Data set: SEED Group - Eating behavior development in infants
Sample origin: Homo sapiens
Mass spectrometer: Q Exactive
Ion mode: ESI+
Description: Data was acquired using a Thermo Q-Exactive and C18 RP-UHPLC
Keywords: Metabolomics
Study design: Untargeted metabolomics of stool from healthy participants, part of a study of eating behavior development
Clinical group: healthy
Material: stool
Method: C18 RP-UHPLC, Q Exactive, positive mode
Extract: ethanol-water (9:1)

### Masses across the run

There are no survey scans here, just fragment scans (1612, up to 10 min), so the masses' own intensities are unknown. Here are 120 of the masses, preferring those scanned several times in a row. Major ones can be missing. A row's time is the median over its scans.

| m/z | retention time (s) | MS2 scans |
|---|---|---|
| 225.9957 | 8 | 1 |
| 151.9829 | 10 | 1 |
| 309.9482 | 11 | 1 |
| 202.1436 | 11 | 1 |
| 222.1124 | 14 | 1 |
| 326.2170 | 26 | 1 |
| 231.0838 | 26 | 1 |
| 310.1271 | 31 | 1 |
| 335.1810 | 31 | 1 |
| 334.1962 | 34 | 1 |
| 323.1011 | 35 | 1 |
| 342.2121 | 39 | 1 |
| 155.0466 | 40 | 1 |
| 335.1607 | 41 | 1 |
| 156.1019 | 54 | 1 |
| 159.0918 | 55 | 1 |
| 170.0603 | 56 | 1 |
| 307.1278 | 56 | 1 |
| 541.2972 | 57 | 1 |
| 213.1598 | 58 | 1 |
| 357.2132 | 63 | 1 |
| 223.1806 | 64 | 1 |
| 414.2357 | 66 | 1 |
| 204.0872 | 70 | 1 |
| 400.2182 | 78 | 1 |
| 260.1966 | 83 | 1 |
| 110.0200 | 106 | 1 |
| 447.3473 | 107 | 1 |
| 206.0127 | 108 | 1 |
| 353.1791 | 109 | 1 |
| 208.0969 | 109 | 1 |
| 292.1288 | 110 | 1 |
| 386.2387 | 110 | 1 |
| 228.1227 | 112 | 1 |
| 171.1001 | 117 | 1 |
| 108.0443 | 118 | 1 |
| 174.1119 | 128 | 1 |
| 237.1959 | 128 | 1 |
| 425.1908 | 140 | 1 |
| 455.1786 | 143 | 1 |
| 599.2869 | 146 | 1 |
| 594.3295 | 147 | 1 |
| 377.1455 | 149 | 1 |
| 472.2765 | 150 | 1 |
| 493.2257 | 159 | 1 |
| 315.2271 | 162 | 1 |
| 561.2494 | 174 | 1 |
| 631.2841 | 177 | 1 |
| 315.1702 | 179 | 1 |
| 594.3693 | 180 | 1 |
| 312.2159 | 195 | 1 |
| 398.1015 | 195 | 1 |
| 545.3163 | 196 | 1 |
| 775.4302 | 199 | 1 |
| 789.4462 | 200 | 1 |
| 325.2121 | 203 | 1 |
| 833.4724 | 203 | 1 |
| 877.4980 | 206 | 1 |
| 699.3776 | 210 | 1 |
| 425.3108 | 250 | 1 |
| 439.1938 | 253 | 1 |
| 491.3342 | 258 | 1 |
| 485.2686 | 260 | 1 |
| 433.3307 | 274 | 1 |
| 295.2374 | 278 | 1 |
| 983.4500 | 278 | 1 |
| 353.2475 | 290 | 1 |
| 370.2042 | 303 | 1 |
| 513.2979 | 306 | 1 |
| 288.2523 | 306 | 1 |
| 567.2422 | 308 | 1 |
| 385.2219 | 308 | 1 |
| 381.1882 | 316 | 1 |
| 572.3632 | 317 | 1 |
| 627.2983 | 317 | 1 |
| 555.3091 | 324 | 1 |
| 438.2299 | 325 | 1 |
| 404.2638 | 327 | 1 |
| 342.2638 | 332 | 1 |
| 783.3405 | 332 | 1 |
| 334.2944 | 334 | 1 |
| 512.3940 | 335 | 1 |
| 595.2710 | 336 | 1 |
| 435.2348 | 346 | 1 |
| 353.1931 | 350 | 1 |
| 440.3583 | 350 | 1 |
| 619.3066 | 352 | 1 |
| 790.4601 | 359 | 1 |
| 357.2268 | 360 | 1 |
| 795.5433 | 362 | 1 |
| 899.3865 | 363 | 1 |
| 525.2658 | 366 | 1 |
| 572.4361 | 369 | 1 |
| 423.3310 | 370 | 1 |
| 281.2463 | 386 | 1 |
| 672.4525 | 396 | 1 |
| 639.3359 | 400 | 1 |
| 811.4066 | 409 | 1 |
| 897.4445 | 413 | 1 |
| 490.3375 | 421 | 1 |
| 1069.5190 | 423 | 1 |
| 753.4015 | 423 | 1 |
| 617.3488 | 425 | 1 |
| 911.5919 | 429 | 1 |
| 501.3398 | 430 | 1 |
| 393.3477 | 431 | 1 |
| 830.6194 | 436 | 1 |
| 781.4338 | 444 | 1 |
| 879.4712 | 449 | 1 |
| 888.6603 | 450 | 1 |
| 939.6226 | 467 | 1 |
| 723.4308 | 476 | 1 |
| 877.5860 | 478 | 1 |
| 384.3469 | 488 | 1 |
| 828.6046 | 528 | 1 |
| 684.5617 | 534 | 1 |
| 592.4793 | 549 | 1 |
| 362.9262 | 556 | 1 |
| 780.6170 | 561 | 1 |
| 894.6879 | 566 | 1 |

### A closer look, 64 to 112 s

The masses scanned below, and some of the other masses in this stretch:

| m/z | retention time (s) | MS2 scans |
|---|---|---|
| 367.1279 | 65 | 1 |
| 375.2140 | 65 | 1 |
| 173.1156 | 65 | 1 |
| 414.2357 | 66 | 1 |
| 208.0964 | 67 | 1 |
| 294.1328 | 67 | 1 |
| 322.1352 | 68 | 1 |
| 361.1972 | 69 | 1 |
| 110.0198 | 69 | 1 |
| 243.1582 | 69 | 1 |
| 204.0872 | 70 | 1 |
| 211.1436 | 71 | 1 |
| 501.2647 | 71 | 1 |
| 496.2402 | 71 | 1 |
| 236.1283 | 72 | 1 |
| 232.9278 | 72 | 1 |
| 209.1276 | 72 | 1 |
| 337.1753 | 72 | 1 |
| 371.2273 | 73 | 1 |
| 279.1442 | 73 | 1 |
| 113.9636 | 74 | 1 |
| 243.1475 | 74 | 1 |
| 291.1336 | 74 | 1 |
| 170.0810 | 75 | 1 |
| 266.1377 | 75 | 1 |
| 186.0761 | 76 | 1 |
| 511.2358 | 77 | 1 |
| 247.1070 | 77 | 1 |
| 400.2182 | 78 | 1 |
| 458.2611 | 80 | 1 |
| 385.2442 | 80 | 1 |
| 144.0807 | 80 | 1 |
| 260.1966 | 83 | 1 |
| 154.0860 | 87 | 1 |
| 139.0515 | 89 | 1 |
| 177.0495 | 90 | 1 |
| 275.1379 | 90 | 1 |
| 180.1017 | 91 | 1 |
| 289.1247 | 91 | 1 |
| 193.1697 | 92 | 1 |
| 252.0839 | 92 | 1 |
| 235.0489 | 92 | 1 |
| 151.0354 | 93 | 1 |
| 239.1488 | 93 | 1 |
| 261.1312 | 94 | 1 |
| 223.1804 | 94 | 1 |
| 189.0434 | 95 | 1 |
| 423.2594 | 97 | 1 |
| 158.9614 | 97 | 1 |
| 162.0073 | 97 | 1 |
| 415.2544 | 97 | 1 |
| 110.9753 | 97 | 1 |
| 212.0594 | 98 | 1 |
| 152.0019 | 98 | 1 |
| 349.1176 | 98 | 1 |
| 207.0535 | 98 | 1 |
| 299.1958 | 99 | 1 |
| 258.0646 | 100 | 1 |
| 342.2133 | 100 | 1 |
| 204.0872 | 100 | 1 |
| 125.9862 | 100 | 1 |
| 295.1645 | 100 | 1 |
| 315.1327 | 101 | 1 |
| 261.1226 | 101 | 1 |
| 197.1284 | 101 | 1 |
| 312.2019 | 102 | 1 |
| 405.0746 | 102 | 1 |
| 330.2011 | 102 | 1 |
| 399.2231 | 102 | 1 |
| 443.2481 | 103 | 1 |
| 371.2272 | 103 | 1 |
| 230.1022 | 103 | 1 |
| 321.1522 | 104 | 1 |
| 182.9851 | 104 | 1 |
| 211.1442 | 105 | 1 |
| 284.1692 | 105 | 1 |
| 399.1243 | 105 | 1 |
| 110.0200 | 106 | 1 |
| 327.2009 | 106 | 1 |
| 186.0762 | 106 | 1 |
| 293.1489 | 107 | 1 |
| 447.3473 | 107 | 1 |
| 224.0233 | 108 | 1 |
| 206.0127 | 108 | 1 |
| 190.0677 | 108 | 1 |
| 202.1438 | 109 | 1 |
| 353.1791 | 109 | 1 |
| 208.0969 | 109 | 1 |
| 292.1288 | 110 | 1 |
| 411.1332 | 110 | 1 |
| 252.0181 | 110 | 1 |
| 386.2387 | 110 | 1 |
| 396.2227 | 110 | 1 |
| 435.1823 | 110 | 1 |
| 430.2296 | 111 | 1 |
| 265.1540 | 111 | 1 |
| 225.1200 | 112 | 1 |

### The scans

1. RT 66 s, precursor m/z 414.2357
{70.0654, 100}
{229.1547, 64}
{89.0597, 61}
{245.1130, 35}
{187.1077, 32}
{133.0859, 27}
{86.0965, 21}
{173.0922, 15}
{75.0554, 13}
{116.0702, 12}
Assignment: Likely formula C18H31N5O6 ([M+H]+, ion C18H32N5O6+).
Fragment ions: 70.0654: C4H8N+; 75.0554: C2H7N2O+; 86.0965: C5H12N+; 89.0597: C4H9O2+; 116.0702: C5H10NO2+; 173.0922: C7H13N2O3+; 187.1077: C8H15N2O3+; 229.1547: C11H21N2O3+; 245.1130: C10H17N2O5+

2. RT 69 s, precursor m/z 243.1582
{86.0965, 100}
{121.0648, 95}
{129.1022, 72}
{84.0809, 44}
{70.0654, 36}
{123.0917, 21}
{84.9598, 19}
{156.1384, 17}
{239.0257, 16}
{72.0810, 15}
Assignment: By mass alone: 123.0917 C7H11N2+, 86.0965 C5H12N+, 84.0809 C5H10N+, 72.0810 C4H10N+, 70.0654 C4H8N+. Possible markers: 86.0965 (leucine or isoleucine immonium), 84.0809 (lysine or pipecolate immonium), 70.0654 (proline immonium).

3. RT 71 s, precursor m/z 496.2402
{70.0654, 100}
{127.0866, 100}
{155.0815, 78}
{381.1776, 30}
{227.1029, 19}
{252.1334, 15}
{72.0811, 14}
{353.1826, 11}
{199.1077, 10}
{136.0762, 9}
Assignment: Likely formula C22H33N5O8 ([M+H]+, ion C22H34N5O8+). Class: Polypeptides.
Structure candidates for C22H33N5O8 [M+H]+, most likely first: 20% NCC(=O)N1CCCC1C(=O)N1CCCC1C(=O)NC(CCC(=O)O)C(=O)N1CCCC1C(=O)O (in silico); 80% something else
Fragment ions: 70.0654: C4H8N+; 72.0811: C4H10N+; 127.0866: C6H11N2O+; 136.0762: C8H10NO+; 155.0815: C7H11N2O2+; 199.1077: C9H15N2O3+; 227.1029: C10H15N2O4+; 252.1334: C12H18N3O3+; 353.1826: C16H25N4O5+; 381.1776: C17H25N4O6+

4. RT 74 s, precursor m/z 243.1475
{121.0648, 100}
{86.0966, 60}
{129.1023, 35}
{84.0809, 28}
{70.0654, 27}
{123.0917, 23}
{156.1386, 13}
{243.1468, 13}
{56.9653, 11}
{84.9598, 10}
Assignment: Ion formula C15H19N2O+; adduct and structure open.
Fragment ions: 70.0654: C4H8N+; 84.0809: C5H10N+; 86.0966: C5H12N+; 121.0648: C8H9O+; 123.0917: C7H11N2+; 129.1023: C6H13N2O+; 243.1468: C15H19N2O+ precursor

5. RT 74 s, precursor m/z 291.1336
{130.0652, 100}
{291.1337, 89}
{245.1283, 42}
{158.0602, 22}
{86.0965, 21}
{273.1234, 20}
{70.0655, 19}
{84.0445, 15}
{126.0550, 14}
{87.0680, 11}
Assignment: Likely formula C15H18N2O4 ([M+H]+, ion C15H19N2O4+).
Fragment ions: 70.0655: C4H8N+; 84.0445: C4H6NO+; 86.0965: C5H12N+; 126.0550: C6H8NO2+; 130.0652: C9H8N+; 158.0602: C10H8NO+; 245.1283: C14H17N2O2+ (loss of CH2O2); 273.1234: C15H17N2O3+ (loss of H2O); 291.1337: C15H19N2O4+ precursor

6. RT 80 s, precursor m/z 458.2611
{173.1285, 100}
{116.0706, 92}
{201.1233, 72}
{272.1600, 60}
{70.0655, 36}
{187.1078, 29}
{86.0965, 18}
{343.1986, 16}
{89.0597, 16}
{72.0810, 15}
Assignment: Likely formula C20H35N5O7 ([M+H]+, ion C20H36N5O7+). Class: Polypeptides.
Fragment ions: 70.0655: C4H8N+; 72.0810: C4H10N+; 86.0965: C5H12N+; 89.0597: C4H9O2+; 116.0706: C5H10NO2+; 173.1285: C8H17N2O2+; 187.1078: C8H15N2O3+; 201.1233: C9H17N2O3+; 272.1600: C12H22N3O4+

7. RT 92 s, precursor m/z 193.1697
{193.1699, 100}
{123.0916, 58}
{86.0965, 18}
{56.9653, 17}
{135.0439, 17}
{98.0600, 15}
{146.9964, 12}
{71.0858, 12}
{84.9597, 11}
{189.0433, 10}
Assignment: Ion formula C12H21N2+; adduct and structure open.
Fragment ions: 71.0858: C5H11+; 86.0965: C5H12N+; 123.0916: C7H11N2+ (loss of C5H10); 193.1699: C12H21N2+ precursor

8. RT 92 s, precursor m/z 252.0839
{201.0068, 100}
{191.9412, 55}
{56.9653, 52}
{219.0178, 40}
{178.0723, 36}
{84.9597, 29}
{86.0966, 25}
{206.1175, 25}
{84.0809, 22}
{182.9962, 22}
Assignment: By mass alone: 86.0966 C5H12N+, 84.0809 C5H10N+. Possible markers: 86.0966 (leucine or isoleucine immonium), 84.0809 (lysine or pipecolate immonium).

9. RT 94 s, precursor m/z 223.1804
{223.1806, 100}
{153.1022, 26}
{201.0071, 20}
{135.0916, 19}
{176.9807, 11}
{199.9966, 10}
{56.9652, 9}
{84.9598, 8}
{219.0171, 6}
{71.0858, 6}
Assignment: Tentative composition C13H23N2O+.

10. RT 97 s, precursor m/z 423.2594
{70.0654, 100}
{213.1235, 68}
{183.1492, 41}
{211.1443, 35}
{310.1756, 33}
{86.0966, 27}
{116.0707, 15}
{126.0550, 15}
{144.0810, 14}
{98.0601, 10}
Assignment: Likely formula C21H34N4O5 ([M+H]+, ion C21H35N4O5+). Class: Polypeptides.
Structure candidates for C21H34N4O5 [M+H]+, most likely first: 12% CC(C)CC(N)C(=O)N1CCCC1C(=O)N1CCCC1C(=O)N1CCCC1C(=O)O (in silico); 9% CCC(C)C(N)C(=O)N1CCCC1C(=O)N1CCCC1C(=O)N1CCCC1C(=O)O (in silico); 79% something else
Fragment ions: 70.0654: C4H8N+; 86.0966: C5H12N+; 98.0601: C5H8NO+; 116.0707: C5H10NO2+; 126.0550: C6H8NO2+; 144.0810: C10H10N+; 183.1492: C10H19N2O+; 211.1443: C11H19N2O2+; 213.1235: C10H17N2O3+; 310.1756: C15H24N3O4+

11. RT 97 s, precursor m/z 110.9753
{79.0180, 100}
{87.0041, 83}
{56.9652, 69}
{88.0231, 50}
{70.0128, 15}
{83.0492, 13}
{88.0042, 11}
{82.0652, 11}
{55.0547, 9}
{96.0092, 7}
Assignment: No confident match or formula.

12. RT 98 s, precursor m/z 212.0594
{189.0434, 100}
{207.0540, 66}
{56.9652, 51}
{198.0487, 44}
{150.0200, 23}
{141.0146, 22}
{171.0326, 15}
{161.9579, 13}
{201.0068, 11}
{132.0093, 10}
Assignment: Unknown.

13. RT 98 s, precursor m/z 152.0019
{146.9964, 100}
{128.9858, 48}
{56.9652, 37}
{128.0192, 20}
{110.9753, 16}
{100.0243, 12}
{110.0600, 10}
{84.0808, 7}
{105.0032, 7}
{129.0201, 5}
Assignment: Likely metal adduct ion.

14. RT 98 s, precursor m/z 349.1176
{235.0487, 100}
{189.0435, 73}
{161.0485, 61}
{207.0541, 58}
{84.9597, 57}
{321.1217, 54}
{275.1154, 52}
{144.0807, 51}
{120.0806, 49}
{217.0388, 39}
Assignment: Probably not a sample metabolite as such: calcium adduct ion, CaC13H25O8+.

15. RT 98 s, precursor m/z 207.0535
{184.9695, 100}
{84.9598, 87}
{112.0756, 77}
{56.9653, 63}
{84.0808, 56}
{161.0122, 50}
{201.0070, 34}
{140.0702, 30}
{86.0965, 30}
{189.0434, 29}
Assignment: Probably not a sample metabolite as such: calcium adduct ion, CaC6H15O5+.

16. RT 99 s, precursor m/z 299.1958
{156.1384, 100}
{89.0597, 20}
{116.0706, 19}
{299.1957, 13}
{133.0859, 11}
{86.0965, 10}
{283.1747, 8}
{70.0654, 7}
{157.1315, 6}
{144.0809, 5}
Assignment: Tentative composition C15H27N2O4+. Class: Carboxylic acids and derivatives.
Fragment ions: 70.0654: C4H8N+; 86.0965: C5H12N+; 116.0706: C5H10NO2+; 144.0809: C10H10N+; 156.1384: C9H18NO+; 299.1957: C15H27N2O4+ precursor

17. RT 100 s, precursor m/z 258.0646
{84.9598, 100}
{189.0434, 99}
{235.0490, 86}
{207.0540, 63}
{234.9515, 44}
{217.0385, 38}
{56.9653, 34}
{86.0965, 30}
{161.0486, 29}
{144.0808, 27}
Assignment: Probably not a sample metabolite as such: calcium adduct ion, CaC9H16NO5+.

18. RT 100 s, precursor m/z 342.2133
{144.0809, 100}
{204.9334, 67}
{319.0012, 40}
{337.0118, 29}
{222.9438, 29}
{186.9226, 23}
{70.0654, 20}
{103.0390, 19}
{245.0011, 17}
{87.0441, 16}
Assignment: Tentative composition C14H32NO8+. This scan alone may not settle the call. Some main peaks are unassigned, so the spectrum may be mixed.

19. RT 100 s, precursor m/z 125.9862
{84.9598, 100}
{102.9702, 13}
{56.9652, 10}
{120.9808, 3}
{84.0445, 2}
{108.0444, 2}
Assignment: Probably not a sample metabolite as such: calcium adduct ion, CaC3H4NO2+.

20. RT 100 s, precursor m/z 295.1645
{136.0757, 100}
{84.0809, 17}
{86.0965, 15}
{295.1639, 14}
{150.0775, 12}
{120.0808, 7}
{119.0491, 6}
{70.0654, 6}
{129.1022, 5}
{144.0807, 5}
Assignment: H-Tyr-Ile-OH, CCC(C)C(NC(=O)C(N)Cc1ccc(O)cc1)C(=O)O or a close isomer (C15H22N2O4, [M+H]+).
Structure candidates for C15H22N2O4 [M+H]+, most likely first: 16% H-Tyr-Ile-OH, CCC(C)C(NC(=O)C(N)Cc1ccc(O)cc1)C(=O)O; 9% H-Tyr-Leu-OH, CC(C)CC(NC(=O)C(N)Cc1ccc(O)cc1)C(=O)O; 75% something else
Fragment ions: 70.0654: C4H8N+; 84.0809: C5H10N+; 86.0965: C5H12N+; 119.0491: C8H7O+; 120.0808: C8H10N+; 129.1022: C6H13N2O+; 136.0757: C8H10NO+; 144.0807: C10H10N+; 295.1639: C15H23N2O4+ precursor

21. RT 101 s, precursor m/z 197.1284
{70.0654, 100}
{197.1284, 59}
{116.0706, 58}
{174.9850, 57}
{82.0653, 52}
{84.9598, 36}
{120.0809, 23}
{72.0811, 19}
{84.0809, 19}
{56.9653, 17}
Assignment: Likely formula C10H16N2O2 ([M+H]+, ion C10H17N2O2+).
Fragment ions: 70.0654: C4H8N+; 72.0811: C4H10N+; 82.0653: C5H8N+; 84.0809: C5H10N+; 116.0706: C5H10NO2+ (loss of C5H7N); 120.0809: C8H10N+ (loss of C2H7NO2); 197.1284: C10H17N2O2+ precursor

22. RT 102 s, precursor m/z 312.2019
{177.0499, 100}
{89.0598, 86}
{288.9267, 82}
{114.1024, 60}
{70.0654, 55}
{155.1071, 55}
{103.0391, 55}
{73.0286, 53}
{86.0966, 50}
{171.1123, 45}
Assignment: By mass alone: 114.1024 C5H12N3+, 103.0391 C4H7O3+, 89.0598 C4H9O2+, 86.0966 C5H12N+, 73.0286 C3H5O2+, 70.0654 C4H8N+. Possible markers: 89.0598 (polyethylene glycol unit), 86.0966 (leucine or isoleucine immonium), 70.0654 (proline immonium).

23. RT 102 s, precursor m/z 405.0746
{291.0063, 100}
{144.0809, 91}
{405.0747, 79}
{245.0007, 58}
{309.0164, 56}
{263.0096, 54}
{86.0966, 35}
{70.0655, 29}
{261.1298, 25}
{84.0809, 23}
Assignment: Formula candidates: C18H17N2O7S+ 0.73. If right, neutral C18H16N2O7S, [M+H]+. If C18H17N2O7S+: assigned product ions: 309.0164 C12H9N2O6S+, 291.0063 C12H7N2O5S+, 144.0809 C10H10N+, 84.0809 C5H10N+, 70.0655 C4H8N+.

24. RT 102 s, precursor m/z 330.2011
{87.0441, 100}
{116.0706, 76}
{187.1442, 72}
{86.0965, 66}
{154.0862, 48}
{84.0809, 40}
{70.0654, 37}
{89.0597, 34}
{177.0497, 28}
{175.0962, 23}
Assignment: Tentative composition C15H28N3O5+. This scan alone may not settle the call.
Fragment ions: 70.0654: C4H8N+; 84.0809: C5H10N+; 86.0965: C5H12N+; 87.0441: C4H7O2+; 89.0597: C4H9O2+; 116.0706: C5H10NO2+; 154.0862: C8H12NO2+; 175.0962: C8H15O4+; 177.0497: C5H9N2O5+; 187.1442: C9H19N2O2+

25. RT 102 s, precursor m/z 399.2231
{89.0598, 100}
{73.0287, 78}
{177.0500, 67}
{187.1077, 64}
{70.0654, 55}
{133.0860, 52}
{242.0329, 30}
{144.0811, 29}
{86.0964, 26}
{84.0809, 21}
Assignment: By mass alone: 144.0811 C10H10N+, 89.0598 C4H9O2+, 86.0964 C5H12N+, 84.0809 C5H10N+, 73.0287 C3H5O2+, 70.0654 C4H8N+. Possible markers: 89.0598 (polyethylene glycol unit), 86.0964 (leucine or isoleucine immonium), 84.0809 (lysine or pipecolate immonium).

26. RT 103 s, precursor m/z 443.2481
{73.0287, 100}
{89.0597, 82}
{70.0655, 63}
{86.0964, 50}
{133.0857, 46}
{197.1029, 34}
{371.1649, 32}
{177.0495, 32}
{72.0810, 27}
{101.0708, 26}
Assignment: Likely formula C20H34N4O7 ([M+H]+, ion C20H35N4O7+). This scan alone may not settle the call.
Fragment ions: 70.0655: C4H8N+; 72.0810: C4H10N+; 73.0287: C3H5O2+; 86.0964: C5H12N+; 89.0597: C4H9O2+; 101.0708: C4H9N2O+; 197.1029: C8H13N4O2+

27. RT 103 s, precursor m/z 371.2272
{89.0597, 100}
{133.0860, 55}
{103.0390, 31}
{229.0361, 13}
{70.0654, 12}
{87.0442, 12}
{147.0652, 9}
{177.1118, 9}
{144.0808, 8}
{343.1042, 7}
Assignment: By mass alone: 144.0808 C10H10N+, 103.0390 C4H7O3+, 89.0597 C4H9O2+, 87.0442 C4H7O2+, 70.0654 C4H8N+. Possible markers: 89.0597 (polyethylene glycol unit).

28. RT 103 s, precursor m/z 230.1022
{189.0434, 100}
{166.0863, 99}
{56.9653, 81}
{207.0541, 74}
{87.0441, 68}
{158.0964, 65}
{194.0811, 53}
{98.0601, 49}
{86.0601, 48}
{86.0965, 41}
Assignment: Tentative composition C10H16NO5+.
Fragment ions: 86.0601: C4H8NO+; 86.0965: C5H12N+; 87.0441: C4H7O2+; 98.0601: C5H8NO+; 166.0863: C9H12NO2+ (loss of CH2O2 + H2O); 194.0811: C10H12NO3+ (loss of 2 H2O)

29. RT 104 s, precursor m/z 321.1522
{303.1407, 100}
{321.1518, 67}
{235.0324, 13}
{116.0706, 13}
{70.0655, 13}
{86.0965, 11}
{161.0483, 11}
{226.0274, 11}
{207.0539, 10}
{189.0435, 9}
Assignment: By mass alone: 116.0706 C5H10NO2+, 86.0965 C5H12N+, 70.0655 C4H8N+.

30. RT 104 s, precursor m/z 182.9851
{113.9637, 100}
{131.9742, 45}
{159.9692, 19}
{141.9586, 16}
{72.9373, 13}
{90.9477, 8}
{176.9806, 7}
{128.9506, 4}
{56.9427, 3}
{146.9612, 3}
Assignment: Likely inorganic or metal-containing ion.

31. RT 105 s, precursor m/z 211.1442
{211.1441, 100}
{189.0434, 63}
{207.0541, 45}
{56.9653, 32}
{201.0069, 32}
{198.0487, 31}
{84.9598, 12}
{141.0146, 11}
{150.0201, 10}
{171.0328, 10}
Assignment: Ion formula C11H19N2O2+; adduct and structure open. Some main peaks are unassigned, so the spectrum may be mixed.

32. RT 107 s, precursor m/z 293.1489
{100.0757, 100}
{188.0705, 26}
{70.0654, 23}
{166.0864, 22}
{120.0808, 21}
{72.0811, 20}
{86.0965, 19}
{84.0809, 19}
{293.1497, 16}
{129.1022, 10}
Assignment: Likely formula C15H20N2O4 ([M+H]+, ion C15H21N2O4+). Class: Carboxylic acids and derivatives.
Fragment ions: 70.0654: C4H8N+; 72.0811: C4H10N+; 84.0809: C5H10N+; 86.0965: C5H12N+; 100.0757: C5H10NO+; 120.0808: C8H10N+; 129.1022: C6H13N2O+; 166.0864: C9H12NO2+; 188.0705: C11H10NO2+; 293.1497: C15H21N2O4+ precursor

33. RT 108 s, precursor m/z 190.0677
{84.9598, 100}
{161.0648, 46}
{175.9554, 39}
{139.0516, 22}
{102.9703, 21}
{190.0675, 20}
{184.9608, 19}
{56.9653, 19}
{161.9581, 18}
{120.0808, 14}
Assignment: Not annotated.

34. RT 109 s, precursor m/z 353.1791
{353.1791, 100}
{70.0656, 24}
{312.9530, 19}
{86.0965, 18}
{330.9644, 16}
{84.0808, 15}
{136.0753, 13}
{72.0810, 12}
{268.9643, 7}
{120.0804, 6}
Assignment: By mass alone: 120.0804 C8H10N+, 86.0965 C5H12N+, 84.0808 C5H10N+, 72.0810 C4H10N+, 70.0656 C4H8N+. Possible markers: 120.0804 (phenylalanine immonium), 86.0965 (leucine or isoleucine immonium), 84.0808 (lysine or pipecolate immonium).

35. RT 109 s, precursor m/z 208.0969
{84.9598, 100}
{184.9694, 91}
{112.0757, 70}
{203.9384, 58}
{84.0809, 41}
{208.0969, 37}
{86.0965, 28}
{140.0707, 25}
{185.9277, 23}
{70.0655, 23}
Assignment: Tentative composition C11H14NO3+. Some main peaks are unassigned, so the spectrum may be mixed.

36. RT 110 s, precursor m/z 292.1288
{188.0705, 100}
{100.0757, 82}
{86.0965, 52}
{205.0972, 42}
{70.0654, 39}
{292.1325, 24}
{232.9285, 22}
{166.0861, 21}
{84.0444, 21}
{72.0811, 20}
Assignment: Tentatively NC(CO)C(=O)NC(Cc1c[nH]c2ccccc12)C(=O)O or a related isomer (C14H17N3O4, [M+H]+). Class: Carboxylic acids and derivatives.
Fragment ions: 70.0654: C4H8N+; 72.0811: C4H10N+; 84.0444: C4H6NO+; 86.0965: C5H12N+; 100.0757: C5H10NO+; 166.0861: C9H12NO2+; 188.0705: C11H10NO2+; 205.0972: C11H13N2O2+ (loss of C3H5NO2); 292.1325: C14H18N3O4+ precursor

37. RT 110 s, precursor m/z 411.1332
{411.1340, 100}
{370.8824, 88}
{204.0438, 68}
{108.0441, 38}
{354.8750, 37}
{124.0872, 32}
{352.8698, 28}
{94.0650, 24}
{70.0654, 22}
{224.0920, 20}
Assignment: Likely formula C17H22N4O6S ([M+H]+, ion C17H23N4O6S+). Class: Benzene and substituted derivatives.
Structure candidates for C17H22N4O6S [M+H]+, most likely first: 20% Cc1cc(C)nc(NS(=O)(=O)c2ccc(NC3OCC(O)C(O)C3O)cc2)n1 (in silico); 80% something else
Fragment ions: 70.0654: C4H8N+; 94.0650: C6H8N+; 108.0441: C6H6NO+; 124.0872: C6H10N3+; 224.0920: C11H14NO4+; 411.1340: C17H23N4O6S+ precursor

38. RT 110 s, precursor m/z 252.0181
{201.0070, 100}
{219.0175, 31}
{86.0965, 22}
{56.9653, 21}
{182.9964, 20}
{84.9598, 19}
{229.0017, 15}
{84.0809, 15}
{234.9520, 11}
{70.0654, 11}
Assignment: By mass alone: 84.0809 C5H10N+, 70.0654 C4H8N+.

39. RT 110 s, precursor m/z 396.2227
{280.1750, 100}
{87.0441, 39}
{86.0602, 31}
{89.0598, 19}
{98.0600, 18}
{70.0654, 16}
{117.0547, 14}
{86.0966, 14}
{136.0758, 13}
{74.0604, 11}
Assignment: Formula candidates: C17H34NO9+ 0.81. If C17H34NO9+: fragment formulas: 280.1750 C12H26NO6+, 117.0547 C5H9O3+, 89.0598 C4H9O2+, 87.0441 C4H7O2+.

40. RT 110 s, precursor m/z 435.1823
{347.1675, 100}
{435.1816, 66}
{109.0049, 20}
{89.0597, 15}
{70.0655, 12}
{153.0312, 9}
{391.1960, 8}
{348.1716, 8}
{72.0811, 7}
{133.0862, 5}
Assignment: By mass alone: 89.0597 C4H9O2+, 72.0811 C4H10N+, 70.0655 C4H8N+.

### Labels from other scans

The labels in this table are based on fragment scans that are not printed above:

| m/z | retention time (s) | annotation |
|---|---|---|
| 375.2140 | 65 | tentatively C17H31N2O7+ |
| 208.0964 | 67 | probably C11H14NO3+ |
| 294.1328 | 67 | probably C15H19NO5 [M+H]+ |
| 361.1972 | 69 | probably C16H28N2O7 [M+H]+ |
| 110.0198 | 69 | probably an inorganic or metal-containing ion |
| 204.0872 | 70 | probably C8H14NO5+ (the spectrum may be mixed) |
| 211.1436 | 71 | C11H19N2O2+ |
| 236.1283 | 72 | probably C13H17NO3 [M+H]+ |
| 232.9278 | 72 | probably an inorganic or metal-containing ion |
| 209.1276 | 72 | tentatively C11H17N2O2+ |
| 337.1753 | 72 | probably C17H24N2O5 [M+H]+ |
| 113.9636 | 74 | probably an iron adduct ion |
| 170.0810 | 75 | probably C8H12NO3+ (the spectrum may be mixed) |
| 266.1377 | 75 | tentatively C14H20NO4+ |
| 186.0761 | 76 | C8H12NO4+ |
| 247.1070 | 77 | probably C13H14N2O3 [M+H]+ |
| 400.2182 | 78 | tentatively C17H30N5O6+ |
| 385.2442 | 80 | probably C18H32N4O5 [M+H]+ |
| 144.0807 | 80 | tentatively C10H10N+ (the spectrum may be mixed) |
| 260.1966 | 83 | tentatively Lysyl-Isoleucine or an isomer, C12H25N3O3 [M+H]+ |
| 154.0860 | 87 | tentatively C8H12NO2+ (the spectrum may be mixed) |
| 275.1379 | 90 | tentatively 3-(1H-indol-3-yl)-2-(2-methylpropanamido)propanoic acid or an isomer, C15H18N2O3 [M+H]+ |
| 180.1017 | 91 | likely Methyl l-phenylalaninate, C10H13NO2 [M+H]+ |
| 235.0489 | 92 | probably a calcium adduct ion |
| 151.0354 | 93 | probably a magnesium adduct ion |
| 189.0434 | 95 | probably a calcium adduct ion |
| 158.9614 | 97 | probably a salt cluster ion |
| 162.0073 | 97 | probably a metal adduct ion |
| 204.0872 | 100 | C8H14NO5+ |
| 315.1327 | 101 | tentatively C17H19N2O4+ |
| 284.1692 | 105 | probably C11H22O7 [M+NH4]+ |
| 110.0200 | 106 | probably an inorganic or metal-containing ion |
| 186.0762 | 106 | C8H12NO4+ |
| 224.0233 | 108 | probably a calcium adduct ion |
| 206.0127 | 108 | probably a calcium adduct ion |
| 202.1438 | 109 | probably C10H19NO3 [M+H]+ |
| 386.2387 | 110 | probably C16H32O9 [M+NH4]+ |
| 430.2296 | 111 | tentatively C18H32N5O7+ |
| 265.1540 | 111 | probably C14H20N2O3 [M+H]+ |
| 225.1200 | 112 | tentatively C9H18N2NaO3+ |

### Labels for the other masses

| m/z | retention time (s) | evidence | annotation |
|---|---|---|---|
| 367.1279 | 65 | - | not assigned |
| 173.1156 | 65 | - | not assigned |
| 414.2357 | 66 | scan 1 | probably C18H31N5O6 [M+H]+ |
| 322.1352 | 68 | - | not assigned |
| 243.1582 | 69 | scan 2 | not assigned |
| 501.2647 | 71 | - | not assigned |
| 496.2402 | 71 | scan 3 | probably C22H33N5O8 [M+H]+ |
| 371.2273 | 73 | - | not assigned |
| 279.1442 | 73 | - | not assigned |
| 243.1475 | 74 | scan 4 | C15H19N2O+ |
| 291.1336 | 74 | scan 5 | probably C15H18N2O4 [M+H]+ |
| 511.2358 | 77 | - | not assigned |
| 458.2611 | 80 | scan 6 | probably C20H35N5O7 [M+H]+ |
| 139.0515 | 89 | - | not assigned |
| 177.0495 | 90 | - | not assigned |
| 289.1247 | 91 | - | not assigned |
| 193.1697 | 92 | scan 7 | C12H21N2+ |
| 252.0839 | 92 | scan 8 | not assigned |
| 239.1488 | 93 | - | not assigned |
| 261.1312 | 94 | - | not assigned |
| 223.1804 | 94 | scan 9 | tentatively C13H23N2O+ |
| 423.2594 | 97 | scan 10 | probably C21H34N4O5 [M+H]+ |
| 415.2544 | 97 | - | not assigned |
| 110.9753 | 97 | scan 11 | not assigned |
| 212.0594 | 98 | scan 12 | not assigned |
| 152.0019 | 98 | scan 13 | probably a metal adduct ion |
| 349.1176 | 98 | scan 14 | probably a calcium adduct ion |
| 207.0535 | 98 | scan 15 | probably a calcium adduct ion |
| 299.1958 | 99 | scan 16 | tentatively C15H27N2O4+ |
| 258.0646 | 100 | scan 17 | probably a calcium adduct ion |
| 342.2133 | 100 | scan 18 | tentatively C14H32NO8+ (the spectrum may be mixed) |
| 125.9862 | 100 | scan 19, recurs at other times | probably a calcium adduct ion (perhaps background, or a peak's tail) |
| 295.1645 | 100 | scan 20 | H-Tyr-Ile-OH or an isomer, C15H22N2O4 [M+H]+ |
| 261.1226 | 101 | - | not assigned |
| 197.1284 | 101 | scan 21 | probably C10H16N2O2 [M+H]+ |
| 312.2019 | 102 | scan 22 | not assigned |
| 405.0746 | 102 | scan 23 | not assigned |
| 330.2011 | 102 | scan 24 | tentatively C15H28N3O5+ |
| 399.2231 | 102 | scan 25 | not assigned |
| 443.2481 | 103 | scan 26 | probably C20H34N4O7 [M+H]+ |
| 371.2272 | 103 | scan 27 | not assigned |
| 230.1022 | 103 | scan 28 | tentatively C10H16NO5+ |
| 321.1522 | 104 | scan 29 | not assigned |
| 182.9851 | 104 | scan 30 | probably an inorganic or metal-containing ion |
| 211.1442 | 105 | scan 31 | probably C11H19N2O2+ (the spectrum may be mixed) |
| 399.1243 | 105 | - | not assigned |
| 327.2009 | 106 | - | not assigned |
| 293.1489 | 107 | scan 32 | probably C15H20N2O4 [M+H]+ |
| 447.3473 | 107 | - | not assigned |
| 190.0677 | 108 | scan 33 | not assigned |
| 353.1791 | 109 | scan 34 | not assigned |
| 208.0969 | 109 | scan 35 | tentatively C11H14NO3+ (the spectrum may be mixed) |
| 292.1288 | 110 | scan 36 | tentatively NC(CO)C(=O)NC(Cc1c[nH]c2ccccc12)C(=O)O or an isomer, C14H17N3O4 [M+H]+ |
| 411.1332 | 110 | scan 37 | probably C17H22N4O6S [M+H]+ |
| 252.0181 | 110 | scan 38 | not assigned |
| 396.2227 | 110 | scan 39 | not assigned |
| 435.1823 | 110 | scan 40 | not assigned |